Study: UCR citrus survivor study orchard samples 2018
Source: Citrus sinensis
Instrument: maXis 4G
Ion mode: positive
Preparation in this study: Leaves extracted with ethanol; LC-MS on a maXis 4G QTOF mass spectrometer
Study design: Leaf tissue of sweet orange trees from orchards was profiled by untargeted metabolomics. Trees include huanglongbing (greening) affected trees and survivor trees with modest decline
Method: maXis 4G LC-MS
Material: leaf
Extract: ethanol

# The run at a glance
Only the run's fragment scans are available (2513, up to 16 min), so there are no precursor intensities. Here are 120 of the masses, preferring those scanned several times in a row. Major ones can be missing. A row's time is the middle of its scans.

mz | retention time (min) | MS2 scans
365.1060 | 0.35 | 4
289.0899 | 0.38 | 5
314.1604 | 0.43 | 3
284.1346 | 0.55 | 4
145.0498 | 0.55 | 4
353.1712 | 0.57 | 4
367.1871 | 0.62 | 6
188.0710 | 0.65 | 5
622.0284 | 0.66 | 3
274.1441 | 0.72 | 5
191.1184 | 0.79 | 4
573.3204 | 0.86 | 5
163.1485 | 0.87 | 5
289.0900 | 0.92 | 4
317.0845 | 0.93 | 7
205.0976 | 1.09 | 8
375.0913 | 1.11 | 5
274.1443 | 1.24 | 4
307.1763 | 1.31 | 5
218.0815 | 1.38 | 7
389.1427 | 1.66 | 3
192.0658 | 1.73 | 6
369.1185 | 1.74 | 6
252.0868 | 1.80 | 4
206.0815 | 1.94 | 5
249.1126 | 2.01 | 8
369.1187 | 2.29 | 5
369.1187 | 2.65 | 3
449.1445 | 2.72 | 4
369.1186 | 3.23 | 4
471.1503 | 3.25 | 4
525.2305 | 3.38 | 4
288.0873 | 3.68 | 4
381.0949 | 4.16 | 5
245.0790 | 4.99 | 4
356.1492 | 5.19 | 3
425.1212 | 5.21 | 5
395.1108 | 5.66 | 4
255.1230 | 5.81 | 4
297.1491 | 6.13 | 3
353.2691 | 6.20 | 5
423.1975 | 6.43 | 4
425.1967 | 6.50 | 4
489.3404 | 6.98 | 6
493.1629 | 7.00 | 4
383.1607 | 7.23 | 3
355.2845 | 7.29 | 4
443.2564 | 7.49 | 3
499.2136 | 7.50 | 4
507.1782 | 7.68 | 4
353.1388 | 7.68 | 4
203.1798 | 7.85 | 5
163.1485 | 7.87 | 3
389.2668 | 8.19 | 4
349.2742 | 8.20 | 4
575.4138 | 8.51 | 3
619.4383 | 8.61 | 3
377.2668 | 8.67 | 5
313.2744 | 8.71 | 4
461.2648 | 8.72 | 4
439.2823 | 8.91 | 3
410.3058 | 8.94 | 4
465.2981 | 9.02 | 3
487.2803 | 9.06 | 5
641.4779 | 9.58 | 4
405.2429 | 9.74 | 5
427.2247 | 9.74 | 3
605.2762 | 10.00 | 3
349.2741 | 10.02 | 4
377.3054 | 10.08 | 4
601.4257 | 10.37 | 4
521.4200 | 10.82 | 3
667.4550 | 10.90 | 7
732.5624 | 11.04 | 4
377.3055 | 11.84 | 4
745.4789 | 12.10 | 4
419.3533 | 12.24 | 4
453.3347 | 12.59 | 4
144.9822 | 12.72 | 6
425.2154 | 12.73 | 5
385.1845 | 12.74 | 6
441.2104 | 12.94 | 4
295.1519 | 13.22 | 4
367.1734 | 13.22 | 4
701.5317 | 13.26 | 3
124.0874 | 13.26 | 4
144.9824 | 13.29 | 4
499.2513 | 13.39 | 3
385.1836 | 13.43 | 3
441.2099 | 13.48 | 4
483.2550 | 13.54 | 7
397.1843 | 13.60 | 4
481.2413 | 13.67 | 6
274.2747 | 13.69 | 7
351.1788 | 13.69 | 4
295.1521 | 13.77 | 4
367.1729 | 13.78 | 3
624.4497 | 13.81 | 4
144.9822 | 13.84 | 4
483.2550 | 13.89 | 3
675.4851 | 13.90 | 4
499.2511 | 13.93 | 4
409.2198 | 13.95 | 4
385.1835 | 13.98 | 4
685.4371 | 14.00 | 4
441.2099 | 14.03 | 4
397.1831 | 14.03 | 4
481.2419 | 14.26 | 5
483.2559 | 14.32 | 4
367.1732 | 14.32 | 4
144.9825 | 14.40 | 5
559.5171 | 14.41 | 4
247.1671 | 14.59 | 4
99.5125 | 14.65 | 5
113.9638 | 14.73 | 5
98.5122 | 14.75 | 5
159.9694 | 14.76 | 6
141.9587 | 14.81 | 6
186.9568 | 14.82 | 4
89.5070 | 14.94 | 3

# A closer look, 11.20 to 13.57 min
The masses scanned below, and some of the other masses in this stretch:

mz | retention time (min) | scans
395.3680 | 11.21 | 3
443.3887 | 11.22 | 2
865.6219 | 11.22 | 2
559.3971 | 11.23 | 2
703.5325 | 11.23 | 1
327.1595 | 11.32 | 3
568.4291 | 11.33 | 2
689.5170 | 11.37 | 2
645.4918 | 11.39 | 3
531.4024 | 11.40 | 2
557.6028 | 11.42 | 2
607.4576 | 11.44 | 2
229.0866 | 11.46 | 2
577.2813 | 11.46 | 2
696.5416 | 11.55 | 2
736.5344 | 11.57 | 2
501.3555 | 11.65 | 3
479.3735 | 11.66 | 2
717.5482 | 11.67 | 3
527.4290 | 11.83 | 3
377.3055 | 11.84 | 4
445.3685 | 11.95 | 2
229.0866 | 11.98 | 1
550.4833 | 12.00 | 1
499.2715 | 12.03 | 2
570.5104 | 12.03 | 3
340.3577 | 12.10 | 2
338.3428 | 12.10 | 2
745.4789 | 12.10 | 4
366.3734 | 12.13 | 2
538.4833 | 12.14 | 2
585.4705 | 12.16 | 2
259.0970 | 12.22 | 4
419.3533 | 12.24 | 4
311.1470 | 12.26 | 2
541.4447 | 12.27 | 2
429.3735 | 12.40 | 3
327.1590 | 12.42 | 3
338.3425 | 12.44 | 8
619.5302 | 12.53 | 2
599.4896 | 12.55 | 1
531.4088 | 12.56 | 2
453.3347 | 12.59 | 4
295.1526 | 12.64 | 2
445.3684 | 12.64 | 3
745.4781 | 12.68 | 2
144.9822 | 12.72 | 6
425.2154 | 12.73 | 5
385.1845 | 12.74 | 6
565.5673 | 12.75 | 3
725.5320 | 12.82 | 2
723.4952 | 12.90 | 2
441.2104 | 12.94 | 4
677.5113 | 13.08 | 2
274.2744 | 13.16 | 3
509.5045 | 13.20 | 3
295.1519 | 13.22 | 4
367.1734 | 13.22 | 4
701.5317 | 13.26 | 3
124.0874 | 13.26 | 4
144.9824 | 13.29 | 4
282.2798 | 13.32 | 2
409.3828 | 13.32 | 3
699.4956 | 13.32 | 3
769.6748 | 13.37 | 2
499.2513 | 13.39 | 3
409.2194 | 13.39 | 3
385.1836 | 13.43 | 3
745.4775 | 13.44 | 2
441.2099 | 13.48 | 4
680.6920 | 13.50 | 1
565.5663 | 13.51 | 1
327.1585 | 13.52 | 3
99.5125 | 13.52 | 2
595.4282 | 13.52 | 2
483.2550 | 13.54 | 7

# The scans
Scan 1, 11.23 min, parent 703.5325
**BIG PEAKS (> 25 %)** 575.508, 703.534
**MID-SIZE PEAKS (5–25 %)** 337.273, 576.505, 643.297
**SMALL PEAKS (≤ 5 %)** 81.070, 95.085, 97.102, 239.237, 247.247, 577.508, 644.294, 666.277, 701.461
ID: Fragments with one fitting formula: 81.070 C6H9+.

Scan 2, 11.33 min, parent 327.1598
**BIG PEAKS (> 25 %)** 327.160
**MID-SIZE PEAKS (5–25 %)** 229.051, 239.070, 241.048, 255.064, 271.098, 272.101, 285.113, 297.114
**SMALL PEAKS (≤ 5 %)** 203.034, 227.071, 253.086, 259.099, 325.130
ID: Likely formula C20H22O4 ([M+H]+, ion C20H23O4+). Estimated probability 0.96.
Peak formulas, by exact mass: 327.160 = C20H23O4+ (precursor) | 285.113 = C17H17O4+ loss of C3H6 | 271.098 = C16H15O4+ loss of C4H8 | 253.086 = C16H13O3+ loss of C4H10O | 239.070 = C15H11O3+ loss of C5H12O | 229.051 = C13H9O4+ loss of C7H14 | 227.071 = C14H11O3+ | 203.034 = C11H7O4+
Chance of each structure for C20H22O4 [M+H]+: 29% Dentatin, C=CC(C)(C)c1c2c(c(OC)c3ccc(=O)oc13)C=CC(C)(C)O2 | 17% C=CC(C)(C)c1c(OC)c2c(c3ccc(=O)oc13)OC(C)(C)C=C2 | 54% something else

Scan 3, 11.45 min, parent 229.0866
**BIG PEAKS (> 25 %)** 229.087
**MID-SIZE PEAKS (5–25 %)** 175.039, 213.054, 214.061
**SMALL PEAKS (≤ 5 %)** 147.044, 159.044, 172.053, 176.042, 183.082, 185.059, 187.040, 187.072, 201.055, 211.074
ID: Likely formula C14H12O3 ([M+H]+, ion C14H13O3+). Estimated probability 0.95.
Peak formulas, by exact mass: 229.087 = C14H13O3+ (precursor) | 213.054 = C13H9O3+ loss of CH4 | 201.055 = C12H9O3+ loss of C2H4 | 187.040 = C11H7O3+ loss of C3H6 | 185.059 = C12H9O2+ loss of C2H4O | 183.082 = C13H11O+ loss of CH2O2 | 175.039 = C10H7O3+ loss of C4H6 | 159.044 = C10H7O2+ loss of C4H6O | 147.044 = C9H7O2+ loss of C5H6O
Chance of each structure for C14H12O3 [M+H]+: 19% Seselin, CC1(C)C=Cc2c(ccc3ccc(=O)oc23)O1 | 11% Xanthyletin, CC1(C)C=Cc2cc3ccc(=O)oc3cc2O1 | 70% something else

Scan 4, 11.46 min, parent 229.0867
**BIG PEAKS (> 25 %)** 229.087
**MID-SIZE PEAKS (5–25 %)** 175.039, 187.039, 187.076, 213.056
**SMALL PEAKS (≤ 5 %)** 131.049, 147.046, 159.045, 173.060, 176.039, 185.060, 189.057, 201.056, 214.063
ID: Likely formula C14H12O3 ([M+H]+, ion C14H13O3+). Estimated probability 0.95.
Peak formulas, by exact mass: 229.087 = C14H13O3+ (precursor) | 214.063 = C13H10O3+• | 213.056 = C13H9O3+ loss of CH4 | 187.076 = C12H11O2+ loss of C2H2O | 187.039 = C11H7O3+ loss of C3H6 | 185.060 = C12H9O2+ loss of C2H4O | 175.039 = C10H7O3+ loss of C4H6 | 173.060 = C11H9O2+ loss of C3H4O | 159.045 = C10H7O2+ loss of C4H6O | 131.049 = C9H7O+ loss of C5H6O2
Chance of each structure for C14H12O3 [M+H]+: 19% Seselin, CC1(C)C=Cc2c(ccc3ccc(=O)oc23)O1 | 11% Xanthyletin, CC1(C)C=Cc2cc3ccc(=O)oc3cc2O1 | 70% something else

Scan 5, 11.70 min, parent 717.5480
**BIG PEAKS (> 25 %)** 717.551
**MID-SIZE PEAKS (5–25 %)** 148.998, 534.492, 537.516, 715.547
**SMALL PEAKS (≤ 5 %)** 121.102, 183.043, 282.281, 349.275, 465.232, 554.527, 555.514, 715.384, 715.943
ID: Fragments with one fitting formula: 121.102 C9H13+.

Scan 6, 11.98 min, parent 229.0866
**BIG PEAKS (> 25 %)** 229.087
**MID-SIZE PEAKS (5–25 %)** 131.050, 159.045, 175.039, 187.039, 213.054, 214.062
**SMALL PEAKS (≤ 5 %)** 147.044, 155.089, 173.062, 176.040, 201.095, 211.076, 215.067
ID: Likely formula C14H12O3 ([M+H]+, ion C14H13O3+). Estimated probability 0.95.
Peak formulas, by exact mass: 229.087 = C14H13O3+ (precursor) | 214.062 = C13H10O3+• | 211.076 = C14H11O2+ loss of H2O | 187.039 = C11H7O3+ loss of C3H6 | 175.039 = C10H7O3+ loss of C4H6 | 159.045 = C10H7O2+ loss of C4H6O | 147.044 = C9H7O2+ loss of C5H6O | 131.050 = C9H7O+ loss of C5H6O2
Chance of each structure for C14H12O3 [M+H]+: 19% Seselin, CC1(C)C=Cc2c(ccc3ccc(=O)oc23)O1 | 11% Xanthyletin, CC1(C)C=Cc2cc3ccc(=O)oc3cc2O1 | 70% something else

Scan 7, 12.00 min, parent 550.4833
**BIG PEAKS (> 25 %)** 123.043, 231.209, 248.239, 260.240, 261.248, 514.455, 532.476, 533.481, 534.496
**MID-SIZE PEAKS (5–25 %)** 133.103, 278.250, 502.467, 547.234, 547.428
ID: Composition C34H64NO4+; not identified further.

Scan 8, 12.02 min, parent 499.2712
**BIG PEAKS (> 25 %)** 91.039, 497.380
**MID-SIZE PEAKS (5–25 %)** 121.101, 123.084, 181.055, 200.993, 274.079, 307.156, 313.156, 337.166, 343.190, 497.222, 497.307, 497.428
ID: Fragments with one fitting formula: 121.101 C9H13+, 91.039 C3H7O3+.

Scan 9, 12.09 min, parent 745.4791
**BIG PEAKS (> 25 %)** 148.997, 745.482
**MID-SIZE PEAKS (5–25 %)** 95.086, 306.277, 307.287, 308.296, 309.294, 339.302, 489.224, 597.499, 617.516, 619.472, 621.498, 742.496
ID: Ion formula probably C41H71NaO8P+. A better scan would help confirm this.

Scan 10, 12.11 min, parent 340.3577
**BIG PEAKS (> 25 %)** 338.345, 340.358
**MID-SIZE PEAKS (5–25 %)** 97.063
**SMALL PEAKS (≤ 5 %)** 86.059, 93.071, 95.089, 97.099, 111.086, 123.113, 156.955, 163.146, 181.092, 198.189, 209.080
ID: Composition C22H46NO+; not identified further. A better scan would help confirm this.

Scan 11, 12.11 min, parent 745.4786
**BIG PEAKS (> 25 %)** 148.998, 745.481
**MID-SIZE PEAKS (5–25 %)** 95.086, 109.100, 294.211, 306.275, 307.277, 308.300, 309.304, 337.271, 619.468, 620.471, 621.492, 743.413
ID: Ion formula probably C41H71NaO8P+. A better scan would help confirm this. Estimated probability 0.78.
Peak formulas, by exact mass: 745.481 = C41H71NaO8P+ (precursor) | 337.271 = C19H38NaO3+ | 148.998 = C2H7NaO4P+ | 109.100 = C8H13+ | 95.086 = C7H11+
Chance of each structure for C41H71O8P [M+Na]+: 10% CCC=CCC=CCC=CCC=CCC=CCCCC(=O)OC(COC(=O)CCCCCCCCCCCCCCC)COP(=O)(O)OCC | 10% CCC=CCC=CCC=CCC=CCCC(=O)OC(COC(=O)CCCCCCCCCC=CCCCCCCCC)COP(=O)(O)OCC | 6% CCC=CCC=CCC=CCC=CCC=CCCCCCC(=O)OC(COC(=O)CCCCCCCCCCCCC)COP(=O)(O)OCC | 5% CCC=CCC=CCC=CCC=CCC=CCCCC(=O)OC(COC(=O)CCCCCCCCCCCCCCCC)COP(=O)(O)OC | 4% CCC=CCC=CCC=CCC=CCCC(=O)OC(COC(=O)CCCCCCCCCC=CCCCCCCCCC)COP(=O)(O)OC | 65% something else

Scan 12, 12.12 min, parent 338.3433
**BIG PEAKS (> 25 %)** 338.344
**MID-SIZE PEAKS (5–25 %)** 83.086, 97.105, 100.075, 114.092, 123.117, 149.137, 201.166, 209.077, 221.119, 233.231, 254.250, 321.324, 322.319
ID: Fragments with one fitting formula: 123.117 C9H15+, 114.092 C6H12NO+, 100.075 C5H10NO+.

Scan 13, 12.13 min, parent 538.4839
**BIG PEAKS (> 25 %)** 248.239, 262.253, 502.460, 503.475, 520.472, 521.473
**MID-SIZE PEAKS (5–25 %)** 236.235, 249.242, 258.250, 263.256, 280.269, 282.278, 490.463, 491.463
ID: Composition C33H64NO4+; not identified further.

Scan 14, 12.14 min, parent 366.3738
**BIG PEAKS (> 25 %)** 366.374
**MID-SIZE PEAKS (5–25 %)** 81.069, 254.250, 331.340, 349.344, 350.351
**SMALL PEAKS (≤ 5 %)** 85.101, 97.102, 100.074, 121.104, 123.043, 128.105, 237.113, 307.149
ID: Ion formula probably C24H48NO+.

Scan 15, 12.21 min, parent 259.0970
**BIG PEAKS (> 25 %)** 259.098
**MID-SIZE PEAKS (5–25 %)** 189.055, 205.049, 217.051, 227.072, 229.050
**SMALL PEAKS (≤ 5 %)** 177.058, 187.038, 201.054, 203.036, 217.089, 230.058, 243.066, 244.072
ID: Likely formula C15H14O4 ([M+H]+, ion C15H15O4+). Estimated probability 0.90. Likely class: Coumarins and derivatives.
Peak formulas, by exact mass: 259.098 = C15H15O4+ (precursor) | 243.066 = C14H11O4+ loss of CH4 | 229.050 = C13H9O4+ loss of C2H6 | 217.051 = C12H9O4+ loss of C3H6 | 205.049 = C11H9O4+ loss of C4H6 | 201.054 = C12H9O3+ loss of C3H6O | 189.055 = C11H9O3+ loss of C4H6O
Chance of each structure for C15H14O4 [M+H]+: 24% Xanthoxyletin, COc1c2c(cc3oc(=O)ccc13)OC(C)(C)C=C2 | 7% 5-Methoxyseselin, COc1cc2c(c3oc(=O)ccc13)C=CC(C)(C)O2 | 69% something else

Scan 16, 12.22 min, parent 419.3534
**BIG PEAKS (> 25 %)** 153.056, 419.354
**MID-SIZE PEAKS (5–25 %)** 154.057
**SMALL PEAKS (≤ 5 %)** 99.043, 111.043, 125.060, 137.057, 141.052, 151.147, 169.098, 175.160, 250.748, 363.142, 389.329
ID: Composition C27H47O3+; not identified further. A better scan would help confirm this. Estimated probability 0.90.
Peak formulas, by exact mass: 419.354 = C27H47O3+ (precursor) | 153.056 = C8H9O3+

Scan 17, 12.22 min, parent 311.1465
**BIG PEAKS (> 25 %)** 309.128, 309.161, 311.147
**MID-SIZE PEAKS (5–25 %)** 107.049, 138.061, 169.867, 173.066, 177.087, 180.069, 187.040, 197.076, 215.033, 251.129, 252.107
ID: Fragments with one fitting formula: 107.049 C7H7O+.

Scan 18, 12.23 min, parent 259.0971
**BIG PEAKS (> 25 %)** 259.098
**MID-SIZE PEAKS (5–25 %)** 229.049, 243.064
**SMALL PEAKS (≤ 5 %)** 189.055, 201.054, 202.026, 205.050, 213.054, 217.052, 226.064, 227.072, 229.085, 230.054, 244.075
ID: Composition C15H15O4+; not identified further. Possibly formed in the source.

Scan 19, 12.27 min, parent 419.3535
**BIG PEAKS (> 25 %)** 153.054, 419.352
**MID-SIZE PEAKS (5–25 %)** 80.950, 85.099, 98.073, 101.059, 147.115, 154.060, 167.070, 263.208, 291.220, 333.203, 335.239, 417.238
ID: Composition C27H47O3+; not identified further. A better scan would help confirm this. Estimated probability 0.91.
Peak formulas, by exact mass: 419.352 = C27H47O3+ (precursor) | 167.070 = C9H11O3+ | 153.054 = C8H9O3+ | 101.059 = C5H9O2+

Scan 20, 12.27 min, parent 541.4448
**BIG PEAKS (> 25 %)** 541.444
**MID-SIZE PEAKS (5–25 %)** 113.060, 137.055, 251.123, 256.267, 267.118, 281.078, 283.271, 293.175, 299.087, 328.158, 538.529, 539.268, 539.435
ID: Fragments with one fitting formula: 113.060 C6H9O2+.

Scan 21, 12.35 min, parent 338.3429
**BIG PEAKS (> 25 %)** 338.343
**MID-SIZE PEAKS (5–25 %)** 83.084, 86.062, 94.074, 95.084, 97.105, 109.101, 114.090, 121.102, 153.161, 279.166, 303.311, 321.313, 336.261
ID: Ion formula probably C22H44NO+. A better scan would help confirm this.

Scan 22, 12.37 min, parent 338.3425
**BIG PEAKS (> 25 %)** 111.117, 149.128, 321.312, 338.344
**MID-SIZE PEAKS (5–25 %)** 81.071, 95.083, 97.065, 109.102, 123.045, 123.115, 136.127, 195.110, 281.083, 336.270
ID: Ion formula probably C22H44NO+.

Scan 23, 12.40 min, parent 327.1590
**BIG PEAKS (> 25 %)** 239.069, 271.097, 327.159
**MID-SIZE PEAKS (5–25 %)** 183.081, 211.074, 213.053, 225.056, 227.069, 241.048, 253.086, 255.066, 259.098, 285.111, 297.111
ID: Ion formula probably C20H23O4+. A better scan would help confirm this.

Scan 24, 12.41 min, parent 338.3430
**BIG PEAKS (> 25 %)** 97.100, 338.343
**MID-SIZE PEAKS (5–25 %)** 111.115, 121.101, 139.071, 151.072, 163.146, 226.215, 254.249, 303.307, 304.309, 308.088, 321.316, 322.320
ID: Ion formula probably C22H44NO+. A better scan would help confirm this.

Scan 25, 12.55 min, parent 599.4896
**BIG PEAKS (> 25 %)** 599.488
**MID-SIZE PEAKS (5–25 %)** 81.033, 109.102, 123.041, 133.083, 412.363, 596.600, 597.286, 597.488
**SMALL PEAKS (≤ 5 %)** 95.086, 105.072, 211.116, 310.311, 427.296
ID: Fragments with one fitting formula: 95.086 C7H11+.

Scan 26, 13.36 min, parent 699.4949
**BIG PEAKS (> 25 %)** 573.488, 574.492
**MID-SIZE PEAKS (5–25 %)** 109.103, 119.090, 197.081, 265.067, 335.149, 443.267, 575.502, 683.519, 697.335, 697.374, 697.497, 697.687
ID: Ion formula probably C39H72O8P+. A better scan would help confirm this.

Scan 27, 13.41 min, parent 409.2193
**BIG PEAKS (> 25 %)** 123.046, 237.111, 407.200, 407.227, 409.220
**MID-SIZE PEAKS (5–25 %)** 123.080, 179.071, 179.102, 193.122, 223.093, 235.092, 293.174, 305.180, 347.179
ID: Ion formula probably C20H34NaO7+. The call may need more than this one scan.

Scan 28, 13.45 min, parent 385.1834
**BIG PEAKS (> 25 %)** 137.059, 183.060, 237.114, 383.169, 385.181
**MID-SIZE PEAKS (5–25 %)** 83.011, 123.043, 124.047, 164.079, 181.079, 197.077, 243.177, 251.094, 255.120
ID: Unknown.

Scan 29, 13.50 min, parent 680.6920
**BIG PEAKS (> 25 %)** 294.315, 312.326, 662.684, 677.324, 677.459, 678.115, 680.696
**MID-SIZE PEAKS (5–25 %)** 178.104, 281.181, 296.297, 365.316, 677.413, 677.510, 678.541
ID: Ion formula probably C44H90NO3+. Some main peaks are unassigned, so the spectrum may be mixed.

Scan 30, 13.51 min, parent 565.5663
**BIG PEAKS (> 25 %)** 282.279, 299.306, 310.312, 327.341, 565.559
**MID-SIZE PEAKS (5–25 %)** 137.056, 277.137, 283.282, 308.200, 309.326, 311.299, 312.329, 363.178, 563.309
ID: Ion formula probably C36H73N2O2+.

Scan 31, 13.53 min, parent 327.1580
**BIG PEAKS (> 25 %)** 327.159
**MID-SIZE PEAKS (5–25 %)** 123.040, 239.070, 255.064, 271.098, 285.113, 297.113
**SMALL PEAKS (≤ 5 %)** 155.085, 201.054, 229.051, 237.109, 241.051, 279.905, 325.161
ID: Composition C20H23O4+; not identified further. A better scan would help confirm this.

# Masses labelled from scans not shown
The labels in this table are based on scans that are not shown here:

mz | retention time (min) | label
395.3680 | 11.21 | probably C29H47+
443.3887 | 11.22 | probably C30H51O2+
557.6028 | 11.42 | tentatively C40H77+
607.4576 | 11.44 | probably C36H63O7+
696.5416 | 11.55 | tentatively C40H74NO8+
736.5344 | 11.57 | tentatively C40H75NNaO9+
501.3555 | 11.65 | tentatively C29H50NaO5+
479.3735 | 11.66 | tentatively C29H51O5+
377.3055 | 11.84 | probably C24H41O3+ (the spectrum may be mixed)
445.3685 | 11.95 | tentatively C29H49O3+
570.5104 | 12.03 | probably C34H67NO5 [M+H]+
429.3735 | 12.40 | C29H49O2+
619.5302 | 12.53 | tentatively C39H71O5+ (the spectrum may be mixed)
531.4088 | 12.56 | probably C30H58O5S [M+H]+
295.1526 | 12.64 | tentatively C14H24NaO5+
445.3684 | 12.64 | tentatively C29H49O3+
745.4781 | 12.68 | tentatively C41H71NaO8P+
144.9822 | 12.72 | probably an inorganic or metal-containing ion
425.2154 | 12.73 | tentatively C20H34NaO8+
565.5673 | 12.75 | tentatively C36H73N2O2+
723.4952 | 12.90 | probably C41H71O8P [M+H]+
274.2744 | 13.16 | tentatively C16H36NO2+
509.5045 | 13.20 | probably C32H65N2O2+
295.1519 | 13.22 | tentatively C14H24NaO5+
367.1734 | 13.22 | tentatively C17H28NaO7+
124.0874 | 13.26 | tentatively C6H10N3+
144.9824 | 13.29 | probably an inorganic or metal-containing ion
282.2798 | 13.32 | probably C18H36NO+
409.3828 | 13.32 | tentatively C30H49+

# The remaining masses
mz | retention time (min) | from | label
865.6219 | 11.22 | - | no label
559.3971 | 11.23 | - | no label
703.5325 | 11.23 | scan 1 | no label
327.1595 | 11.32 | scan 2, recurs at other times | probably C20H22O4 [M+H]+ (perhaps background, or a peak's tail)
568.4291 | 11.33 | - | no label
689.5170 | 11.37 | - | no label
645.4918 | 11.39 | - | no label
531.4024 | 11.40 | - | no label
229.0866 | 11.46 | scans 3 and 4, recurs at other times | probably C14H12O3 [M+H]+ (perhaps background, or a peak's tail)
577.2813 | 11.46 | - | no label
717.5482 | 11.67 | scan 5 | no label
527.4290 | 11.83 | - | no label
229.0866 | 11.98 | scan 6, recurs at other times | probably C14H12O3 [M+H]+ (perhaps background, or a peak's tail)
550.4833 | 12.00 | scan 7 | probably C34H64NO4+
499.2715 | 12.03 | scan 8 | no label
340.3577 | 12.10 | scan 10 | probably C22H46NO+
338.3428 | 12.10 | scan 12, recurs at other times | no label (perhaps background, or a peak's tail)
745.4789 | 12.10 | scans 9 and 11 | tentatively C41H71NaO8P+
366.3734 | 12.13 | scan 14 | tentatively C24H48NO+
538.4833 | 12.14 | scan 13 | probably C33H64NO4+
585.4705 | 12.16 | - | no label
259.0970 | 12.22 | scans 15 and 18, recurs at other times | probably C15H14O4 [M+H]+ (perhaps background, or a peak's tail)
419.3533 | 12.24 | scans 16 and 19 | probably C27H47O3+
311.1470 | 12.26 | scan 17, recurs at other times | no label (perhaps background, or a peak's tail)
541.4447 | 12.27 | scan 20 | no label
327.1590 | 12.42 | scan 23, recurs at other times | tentatively C20H23O4+ (perhaps background, or a peak's tail)
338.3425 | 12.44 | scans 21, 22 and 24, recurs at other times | tentatively C22H44NO+ (perhaps background, or a peak's tail)
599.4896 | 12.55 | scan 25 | no label
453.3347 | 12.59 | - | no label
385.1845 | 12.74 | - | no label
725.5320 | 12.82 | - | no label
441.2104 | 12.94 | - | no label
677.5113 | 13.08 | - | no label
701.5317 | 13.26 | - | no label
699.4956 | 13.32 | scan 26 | tentatively C39H72O8P+
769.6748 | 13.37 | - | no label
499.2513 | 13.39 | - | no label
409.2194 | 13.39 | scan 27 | tentatively C20H34NaO7+
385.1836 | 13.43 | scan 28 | no label
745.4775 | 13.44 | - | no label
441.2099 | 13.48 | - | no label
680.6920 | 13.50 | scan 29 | tentatively C44H90NO3+ (the spectrum may be mixed)
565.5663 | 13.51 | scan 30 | tentatively C36H73N2O2+
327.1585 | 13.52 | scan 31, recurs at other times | probably C20H23O4+ (perhaps background, or a peak's tail)
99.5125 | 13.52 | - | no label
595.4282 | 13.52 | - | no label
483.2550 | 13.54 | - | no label